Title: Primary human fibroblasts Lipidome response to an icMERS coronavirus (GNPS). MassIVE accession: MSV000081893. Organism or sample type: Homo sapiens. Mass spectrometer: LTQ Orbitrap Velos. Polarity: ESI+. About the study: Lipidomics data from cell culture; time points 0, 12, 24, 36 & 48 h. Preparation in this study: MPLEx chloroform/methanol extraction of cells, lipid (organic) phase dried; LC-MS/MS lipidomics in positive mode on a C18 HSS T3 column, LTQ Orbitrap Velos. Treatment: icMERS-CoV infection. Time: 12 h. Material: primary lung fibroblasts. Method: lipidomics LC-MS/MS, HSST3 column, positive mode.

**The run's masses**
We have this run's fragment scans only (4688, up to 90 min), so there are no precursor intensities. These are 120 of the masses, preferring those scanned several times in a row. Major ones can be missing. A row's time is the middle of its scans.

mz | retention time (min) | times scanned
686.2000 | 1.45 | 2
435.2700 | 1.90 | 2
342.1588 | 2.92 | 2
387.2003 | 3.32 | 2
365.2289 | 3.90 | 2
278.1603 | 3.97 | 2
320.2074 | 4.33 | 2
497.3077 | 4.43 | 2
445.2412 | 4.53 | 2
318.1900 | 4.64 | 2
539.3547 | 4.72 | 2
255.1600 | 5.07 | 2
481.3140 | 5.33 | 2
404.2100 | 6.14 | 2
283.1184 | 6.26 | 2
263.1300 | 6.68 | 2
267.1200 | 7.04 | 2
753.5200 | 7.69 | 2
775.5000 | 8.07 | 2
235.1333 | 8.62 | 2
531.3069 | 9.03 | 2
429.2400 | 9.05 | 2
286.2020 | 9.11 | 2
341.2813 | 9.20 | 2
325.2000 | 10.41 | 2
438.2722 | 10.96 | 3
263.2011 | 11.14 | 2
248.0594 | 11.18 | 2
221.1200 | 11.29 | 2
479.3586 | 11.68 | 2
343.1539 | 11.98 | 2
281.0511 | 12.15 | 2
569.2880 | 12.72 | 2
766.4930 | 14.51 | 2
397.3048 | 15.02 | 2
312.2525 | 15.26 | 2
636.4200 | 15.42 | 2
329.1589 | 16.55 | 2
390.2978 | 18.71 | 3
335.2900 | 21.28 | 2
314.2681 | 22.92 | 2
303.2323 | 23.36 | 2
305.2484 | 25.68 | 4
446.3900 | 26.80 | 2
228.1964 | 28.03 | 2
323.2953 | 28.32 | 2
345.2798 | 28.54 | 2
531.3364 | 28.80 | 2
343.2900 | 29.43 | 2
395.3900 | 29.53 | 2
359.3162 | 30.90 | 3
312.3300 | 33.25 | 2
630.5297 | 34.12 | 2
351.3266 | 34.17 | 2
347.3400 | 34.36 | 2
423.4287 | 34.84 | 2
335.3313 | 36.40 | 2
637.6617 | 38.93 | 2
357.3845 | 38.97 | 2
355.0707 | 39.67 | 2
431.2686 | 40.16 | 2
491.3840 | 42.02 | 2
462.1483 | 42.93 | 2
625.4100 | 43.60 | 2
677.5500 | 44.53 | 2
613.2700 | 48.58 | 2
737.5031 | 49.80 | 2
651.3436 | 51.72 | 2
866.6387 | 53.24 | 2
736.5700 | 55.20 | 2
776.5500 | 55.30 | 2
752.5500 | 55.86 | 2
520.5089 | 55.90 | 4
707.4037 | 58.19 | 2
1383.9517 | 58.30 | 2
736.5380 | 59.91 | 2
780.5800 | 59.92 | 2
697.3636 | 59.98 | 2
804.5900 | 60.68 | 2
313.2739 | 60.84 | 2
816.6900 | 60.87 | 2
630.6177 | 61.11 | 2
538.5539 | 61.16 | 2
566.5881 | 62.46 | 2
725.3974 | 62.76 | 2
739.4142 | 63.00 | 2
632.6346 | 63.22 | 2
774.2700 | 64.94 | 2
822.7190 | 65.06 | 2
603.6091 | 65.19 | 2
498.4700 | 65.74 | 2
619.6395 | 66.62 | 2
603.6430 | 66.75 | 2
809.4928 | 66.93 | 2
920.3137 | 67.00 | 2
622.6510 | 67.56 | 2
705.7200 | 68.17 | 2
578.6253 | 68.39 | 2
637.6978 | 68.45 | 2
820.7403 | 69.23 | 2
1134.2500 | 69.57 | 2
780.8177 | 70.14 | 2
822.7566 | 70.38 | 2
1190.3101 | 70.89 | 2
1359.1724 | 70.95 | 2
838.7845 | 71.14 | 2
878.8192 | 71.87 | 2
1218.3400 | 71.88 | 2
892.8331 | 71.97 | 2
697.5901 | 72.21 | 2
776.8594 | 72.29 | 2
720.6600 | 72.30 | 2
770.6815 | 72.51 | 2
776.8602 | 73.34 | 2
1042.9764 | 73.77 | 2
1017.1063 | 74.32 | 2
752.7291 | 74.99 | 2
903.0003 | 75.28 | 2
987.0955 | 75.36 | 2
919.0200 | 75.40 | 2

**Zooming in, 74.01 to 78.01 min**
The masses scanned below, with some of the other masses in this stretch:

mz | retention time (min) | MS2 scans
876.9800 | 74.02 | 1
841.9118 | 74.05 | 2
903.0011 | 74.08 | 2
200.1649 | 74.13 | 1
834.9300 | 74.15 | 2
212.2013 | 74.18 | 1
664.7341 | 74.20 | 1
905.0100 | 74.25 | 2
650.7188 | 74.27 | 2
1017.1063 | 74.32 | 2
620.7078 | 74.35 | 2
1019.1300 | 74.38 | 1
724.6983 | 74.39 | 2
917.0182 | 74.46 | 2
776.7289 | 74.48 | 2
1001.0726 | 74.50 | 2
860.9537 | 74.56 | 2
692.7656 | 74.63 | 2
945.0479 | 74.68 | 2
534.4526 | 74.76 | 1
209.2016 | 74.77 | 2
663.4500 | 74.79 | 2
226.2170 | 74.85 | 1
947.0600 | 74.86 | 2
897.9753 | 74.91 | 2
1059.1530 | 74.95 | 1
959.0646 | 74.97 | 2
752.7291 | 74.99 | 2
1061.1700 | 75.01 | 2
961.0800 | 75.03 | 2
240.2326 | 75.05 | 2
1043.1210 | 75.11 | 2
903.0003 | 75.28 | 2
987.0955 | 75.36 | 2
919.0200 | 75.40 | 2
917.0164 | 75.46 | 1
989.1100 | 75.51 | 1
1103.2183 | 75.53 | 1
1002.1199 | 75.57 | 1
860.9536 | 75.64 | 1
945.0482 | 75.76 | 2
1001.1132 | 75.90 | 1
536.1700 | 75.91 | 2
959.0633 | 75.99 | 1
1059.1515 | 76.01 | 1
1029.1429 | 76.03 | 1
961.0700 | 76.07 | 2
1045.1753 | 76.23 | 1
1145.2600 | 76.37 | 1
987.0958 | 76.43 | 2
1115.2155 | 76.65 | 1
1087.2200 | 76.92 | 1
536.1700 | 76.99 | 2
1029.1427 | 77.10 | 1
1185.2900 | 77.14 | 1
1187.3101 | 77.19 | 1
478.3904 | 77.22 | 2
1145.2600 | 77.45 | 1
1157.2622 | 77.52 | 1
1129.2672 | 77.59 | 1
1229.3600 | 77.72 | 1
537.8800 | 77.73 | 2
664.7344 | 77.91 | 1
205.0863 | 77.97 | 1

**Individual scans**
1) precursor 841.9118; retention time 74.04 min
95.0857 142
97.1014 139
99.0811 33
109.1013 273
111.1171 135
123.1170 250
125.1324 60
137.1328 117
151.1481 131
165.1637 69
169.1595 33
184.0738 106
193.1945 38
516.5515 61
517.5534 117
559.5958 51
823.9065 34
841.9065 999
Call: Mass differences fit H2O to 823.9065. Fragments with one fitting formula: 137.1328 C10H17+, 125.1324 C9H17+, 123.1170 C9H15+, 111.1171 C8H15+, 109.1013 C8H13+, 97.1014 C7H13+, 95.0857 C7H11+. No confident formula. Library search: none.

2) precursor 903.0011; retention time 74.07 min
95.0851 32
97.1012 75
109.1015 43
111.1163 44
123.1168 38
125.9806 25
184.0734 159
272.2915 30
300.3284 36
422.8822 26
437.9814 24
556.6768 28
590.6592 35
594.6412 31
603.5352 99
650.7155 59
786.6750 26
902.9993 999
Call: Fragments with one fitting formula: 111.1163 C8H15+, 109.1015 C8H13+, 97.1012 C7H13+. No confident formula. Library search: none.

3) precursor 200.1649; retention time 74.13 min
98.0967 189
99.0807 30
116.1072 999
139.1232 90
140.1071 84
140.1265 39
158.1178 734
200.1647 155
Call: Ion C11H22NO2+, likely [M+H]+ of C11H21NO2; structure open.
Peaks: m/z 98.0967 C6H12N+; m/z 116.1072 C6H14NO+ (C5H8O lost); m/z 140.1071 C8H14NO+ (C3H8O lost); m/z 158.1178 C8H16NO2+ (C3H6 lost); m/z 200.1647 C11H22NO2+ precursor

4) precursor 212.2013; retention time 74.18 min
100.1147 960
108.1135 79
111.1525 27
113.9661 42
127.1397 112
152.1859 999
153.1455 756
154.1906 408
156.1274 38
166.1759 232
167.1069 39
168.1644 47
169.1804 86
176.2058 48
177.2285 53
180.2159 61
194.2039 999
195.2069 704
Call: Ion formula probably C13H26NO+. This scan alone may not settle the call. Much of the strong signal is not assigned to this ion.

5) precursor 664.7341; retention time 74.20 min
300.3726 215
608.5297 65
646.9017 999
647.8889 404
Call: Reads as inorganic or metal-containing ion. This scan alone may not settle the call.

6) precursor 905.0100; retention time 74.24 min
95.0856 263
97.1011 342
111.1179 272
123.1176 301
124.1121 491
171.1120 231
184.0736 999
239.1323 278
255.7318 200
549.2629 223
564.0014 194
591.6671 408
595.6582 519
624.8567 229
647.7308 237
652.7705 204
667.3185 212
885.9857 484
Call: Fragments with one fitting formula: 123.1176 C9H15+, 111.1179 C8H15+, 97.1011 C7H13+, 95.0856 C7H11+. No confident formula. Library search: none.

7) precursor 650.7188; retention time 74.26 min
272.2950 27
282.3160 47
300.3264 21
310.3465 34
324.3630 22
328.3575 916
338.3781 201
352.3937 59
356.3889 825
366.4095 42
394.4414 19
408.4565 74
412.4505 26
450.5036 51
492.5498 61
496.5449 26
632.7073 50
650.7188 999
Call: Ion formula probably C44H92NO+.
Peaks: m/z 282.3160 C19H40N+; m/z 328.3575 C21H46NO+; m/z 338.3781 C23H48N+; m/z 352.3937 C24H50N+; m/z 356.3889 C23H50NO+; m/z 366.4095 C25H52N+; m/z 408.4565 C28H58N+; m/z 450.5036 C31H64N+; m/z 492.5498 C34H70N+; m/z 632.7073 C44H90N+ (H2O lost); m/z 650.7188 C44H92NO+ precursor

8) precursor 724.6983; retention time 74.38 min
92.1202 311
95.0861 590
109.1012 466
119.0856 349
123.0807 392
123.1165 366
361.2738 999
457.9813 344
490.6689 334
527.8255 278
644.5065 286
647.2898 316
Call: Ion formula probably C49H90NO2+.

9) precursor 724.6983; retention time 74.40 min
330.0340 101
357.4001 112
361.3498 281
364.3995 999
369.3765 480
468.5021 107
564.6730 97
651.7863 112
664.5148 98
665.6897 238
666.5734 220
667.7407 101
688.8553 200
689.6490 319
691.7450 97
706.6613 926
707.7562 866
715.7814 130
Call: Composition C49H90NO2+; not identified further. This scan alone may not settle the call.

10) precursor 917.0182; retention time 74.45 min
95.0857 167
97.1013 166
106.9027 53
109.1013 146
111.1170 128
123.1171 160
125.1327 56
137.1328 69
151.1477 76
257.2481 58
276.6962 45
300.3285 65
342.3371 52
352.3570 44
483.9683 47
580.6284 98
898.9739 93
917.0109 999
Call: Fragments with one fitting formula: 137.1328 C10H17+, 125.1327 C9H17+, 123.1171 C9H15+, 111.1170 C8H15+, 97.1013 C7H13+, 95.0857 C7H11+. No confident formula. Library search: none.

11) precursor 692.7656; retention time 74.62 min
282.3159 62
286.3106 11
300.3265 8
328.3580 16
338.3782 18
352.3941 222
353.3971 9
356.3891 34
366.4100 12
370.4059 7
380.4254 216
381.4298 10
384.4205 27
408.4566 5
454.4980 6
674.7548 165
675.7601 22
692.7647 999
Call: Reads as inorganic or metal-containing ion. This scan alone may not settle the call.

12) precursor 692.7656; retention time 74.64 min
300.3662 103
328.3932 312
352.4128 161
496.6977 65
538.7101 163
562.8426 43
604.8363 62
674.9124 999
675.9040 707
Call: Reads as inorganic or metal-containing ion.

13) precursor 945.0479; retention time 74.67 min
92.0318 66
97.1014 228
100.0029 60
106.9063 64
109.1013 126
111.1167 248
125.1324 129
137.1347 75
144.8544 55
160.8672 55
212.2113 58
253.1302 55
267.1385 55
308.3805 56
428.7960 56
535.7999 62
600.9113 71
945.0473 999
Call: Fragments with one fitting formula: 125.1324 C9H17+, 111.1167 C8H15+, 100.0029 C3H2NO3+, 97.1014 C7H13+. No confident formula. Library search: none.

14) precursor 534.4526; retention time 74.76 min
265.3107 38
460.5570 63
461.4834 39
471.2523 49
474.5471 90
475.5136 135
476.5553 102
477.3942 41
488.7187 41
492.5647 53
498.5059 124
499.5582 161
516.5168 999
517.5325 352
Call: Ion formula probably C33H60NO4+. This scan alone may not settle the call.

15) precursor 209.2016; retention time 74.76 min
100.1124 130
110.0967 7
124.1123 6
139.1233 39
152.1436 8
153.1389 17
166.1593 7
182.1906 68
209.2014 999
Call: Ion C13H25N2+, likely [M+H]+ of C13H24N2; structure open.
Peaks: m/z 100.1124 C6H14N+; m/z 110.0967 C7H12N+ (C6H13N lost); m/z 124.1123 C8H14N+ (C5H11N lost); m/z 139.1233 C8H15N2+ (C5H10 lost); m/z 152.1436 C10H18N+ (C3H7N lost); m/z 153.1389 C9H17N2+ (C4H8 lost); m/z 166.1593 C11H20N+ (C2H5N lost); m/z 182.1906 C12H24N+ (HCN lost); m/z 209.2014 C13H25N2+ precursor

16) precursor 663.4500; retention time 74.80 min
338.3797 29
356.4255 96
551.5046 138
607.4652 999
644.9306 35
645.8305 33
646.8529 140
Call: Tentatively Tris(2,4-di-tert-butylphenyl)phosphate, CC(C)(C)c1ccc(OP(=O)(Oc2ccc(C(C)(C)C)cc2C(C)(C)C)Oc2ccc(C(C)(C)C)cc2C(C)(C)C)c(C(C)(C)C)c1 (C42H63O4P, [M+H]+). This scan alone may not settle the call.
Possible structures for C42H63O4P [M+H]+ (probability): Tris(2,4-di-tert-butylphenyl)phosphate, CC(C)(C)c1ccc(OP(=O)(Oc2ccc(C(C)(C)C)cc2C(C)(C)C)Oc2ccc(C(C)(C)C)cc2C(C)(C)C)c(C(C)(C)C)c1, p=0.61; other, p=0.39

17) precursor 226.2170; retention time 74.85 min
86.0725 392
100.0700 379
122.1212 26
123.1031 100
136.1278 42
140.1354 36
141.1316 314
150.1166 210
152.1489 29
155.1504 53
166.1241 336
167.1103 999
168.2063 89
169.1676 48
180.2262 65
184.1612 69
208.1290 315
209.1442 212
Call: Ion formula probably C14H28NO+. This scan alone may not settle the call. Much of the strong signal is not assigned to this ion.

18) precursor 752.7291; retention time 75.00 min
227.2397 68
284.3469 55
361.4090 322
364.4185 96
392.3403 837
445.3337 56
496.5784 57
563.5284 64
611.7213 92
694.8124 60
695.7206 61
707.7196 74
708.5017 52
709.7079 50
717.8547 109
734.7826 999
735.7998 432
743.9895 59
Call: Ion formula probably C51H94NO2+. This scan alone may not settle the call.

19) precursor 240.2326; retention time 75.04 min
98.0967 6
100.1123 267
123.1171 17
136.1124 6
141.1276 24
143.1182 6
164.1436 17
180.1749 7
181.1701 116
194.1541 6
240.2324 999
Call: Ion formula probably C15H30NO+.
Peaks: m/z 100.1123 C6H14N+; m/z 123.1171 C9H15+; m/z 141.1276 C9H17O+ (C6H13N lost); m/z 240.2324 C15H30NO+ precursor

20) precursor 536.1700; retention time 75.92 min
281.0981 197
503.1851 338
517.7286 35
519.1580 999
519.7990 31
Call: Reads as siloxane background ion. This scan alone may not settle the call.

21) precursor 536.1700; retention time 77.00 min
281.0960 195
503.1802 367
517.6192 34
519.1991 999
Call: Reads as siloxane background ion. This scan alone may not settle the call.

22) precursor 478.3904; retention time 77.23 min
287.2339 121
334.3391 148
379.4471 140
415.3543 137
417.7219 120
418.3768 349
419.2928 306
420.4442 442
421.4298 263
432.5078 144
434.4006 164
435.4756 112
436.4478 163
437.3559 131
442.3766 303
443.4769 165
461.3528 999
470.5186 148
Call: Ion formula probably C29H52NO4+. This scan alone may not settle the call.

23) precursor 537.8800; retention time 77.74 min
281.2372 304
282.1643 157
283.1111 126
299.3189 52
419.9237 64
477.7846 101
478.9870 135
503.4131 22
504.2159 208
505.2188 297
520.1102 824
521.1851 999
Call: Reads as inorganic or metal-containing ion. This scan alone may not settle the call.

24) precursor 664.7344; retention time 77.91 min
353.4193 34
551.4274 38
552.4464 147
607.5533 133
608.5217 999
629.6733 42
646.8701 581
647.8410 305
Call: Reads as inorganic or metal-containing ion.

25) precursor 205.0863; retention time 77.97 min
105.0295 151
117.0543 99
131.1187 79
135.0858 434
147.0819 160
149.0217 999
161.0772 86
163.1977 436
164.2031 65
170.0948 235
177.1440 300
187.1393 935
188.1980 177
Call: Ion formula probably C12H13O3+. This scan alone may not settle the call. Much of the strong signal is not assigned to this ion.

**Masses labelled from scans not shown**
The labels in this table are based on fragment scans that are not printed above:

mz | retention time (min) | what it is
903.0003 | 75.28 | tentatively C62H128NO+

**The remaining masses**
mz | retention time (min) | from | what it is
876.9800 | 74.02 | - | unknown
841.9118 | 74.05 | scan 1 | unknown
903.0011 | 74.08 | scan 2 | unknown
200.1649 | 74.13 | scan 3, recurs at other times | probably C11H21NO2 [M+H]+ (perhaps background, or a peak's tail)
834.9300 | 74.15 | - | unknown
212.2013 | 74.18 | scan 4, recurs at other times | tentatively C13H26NO+ (the spectrum may be mixed) (perhaps background, or a peak's tail)
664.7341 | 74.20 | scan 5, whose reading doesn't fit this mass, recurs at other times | unknown (perhaps background, or a peak's tail)
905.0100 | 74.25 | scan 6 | unknown
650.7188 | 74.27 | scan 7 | tentatively C44H92NO+
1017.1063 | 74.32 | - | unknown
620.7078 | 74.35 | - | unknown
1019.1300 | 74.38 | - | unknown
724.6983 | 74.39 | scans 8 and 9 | tentatively C49H90NO2+
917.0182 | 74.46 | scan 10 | unknown
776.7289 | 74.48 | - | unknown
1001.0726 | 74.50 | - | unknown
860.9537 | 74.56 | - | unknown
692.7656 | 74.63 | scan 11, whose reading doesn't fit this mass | unknown
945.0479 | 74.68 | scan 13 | unknown
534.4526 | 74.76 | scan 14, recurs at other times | tentatively C33H60NO4+ (perhaps background, or a peak's tail)
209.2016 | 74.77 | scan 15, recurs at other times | probably C13H24N2 [M+H]+ (perhaps background, or a peak's tail)
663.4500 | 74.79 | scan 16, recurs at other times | tentatively Tris(2,4-di-tert-butylphenyl)phosphate, C42H63O4P [M+H]+, usually a lab contaminant (perhaps background, or a peak's tail)
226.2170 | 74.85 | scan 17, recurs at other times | tentatively C14H28NO+ (the spectrum may be mixed) (perhaps background, or a peak's tail)
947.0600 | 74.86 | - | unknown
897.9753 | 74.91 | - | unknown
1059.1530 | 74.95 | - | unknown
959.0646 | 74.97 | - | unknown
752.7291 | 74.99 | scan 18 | tentatively C51H94NO2+
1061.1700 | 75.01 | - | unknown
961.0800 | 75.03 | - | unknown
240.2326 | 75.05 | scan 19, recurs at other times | tentatively C15H30NO+ (perhaps background, or a peak's tail)
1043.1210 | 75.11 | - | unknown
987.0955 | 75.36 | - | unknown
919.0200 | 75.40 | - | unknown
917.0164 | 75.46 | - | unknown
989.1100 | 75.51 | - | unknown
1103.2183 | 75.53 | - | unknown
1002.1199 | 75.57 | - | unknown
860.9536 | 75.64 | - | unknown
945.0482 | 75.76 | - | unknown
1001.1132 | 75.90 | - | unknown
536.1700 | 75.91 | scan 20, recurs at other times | probably a siloxane background ion (perhaps background, or a peak's tail)
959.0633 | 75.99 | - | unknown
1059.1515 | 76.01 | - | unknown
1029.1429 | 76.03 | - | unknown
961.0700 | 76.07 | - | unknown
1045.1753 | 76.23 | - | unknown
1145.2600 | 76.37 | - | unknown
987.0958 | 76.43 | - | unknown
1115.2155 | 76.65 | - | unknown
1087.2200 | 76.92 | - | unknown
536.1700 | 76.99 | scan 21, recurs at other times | probably a siloxane background ion (perhaps background, or a peak's tail)
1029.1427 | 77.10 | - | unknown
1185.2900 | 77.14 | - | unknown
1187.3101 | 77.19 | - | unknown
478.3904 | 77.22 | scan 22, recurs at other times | tentatively C29H52NO4+ (perhaps background, or a peak's tail)
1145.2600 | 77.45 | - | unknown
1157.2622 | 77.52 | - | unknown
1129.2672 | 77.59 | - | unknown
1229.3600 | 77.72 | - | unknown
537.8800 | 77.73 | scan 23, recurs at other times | probably an inorganic or metal-containing ion (perhaps background, or a peak's tail)
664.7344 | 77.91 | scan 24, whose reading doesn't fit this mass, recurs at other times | unknown (perhaps background, or a peak's tail)
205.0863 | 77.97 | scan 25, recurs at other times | tentatively C12H13O3+ (the spectrum may be mixed) (perhaps background, or a peak's tail)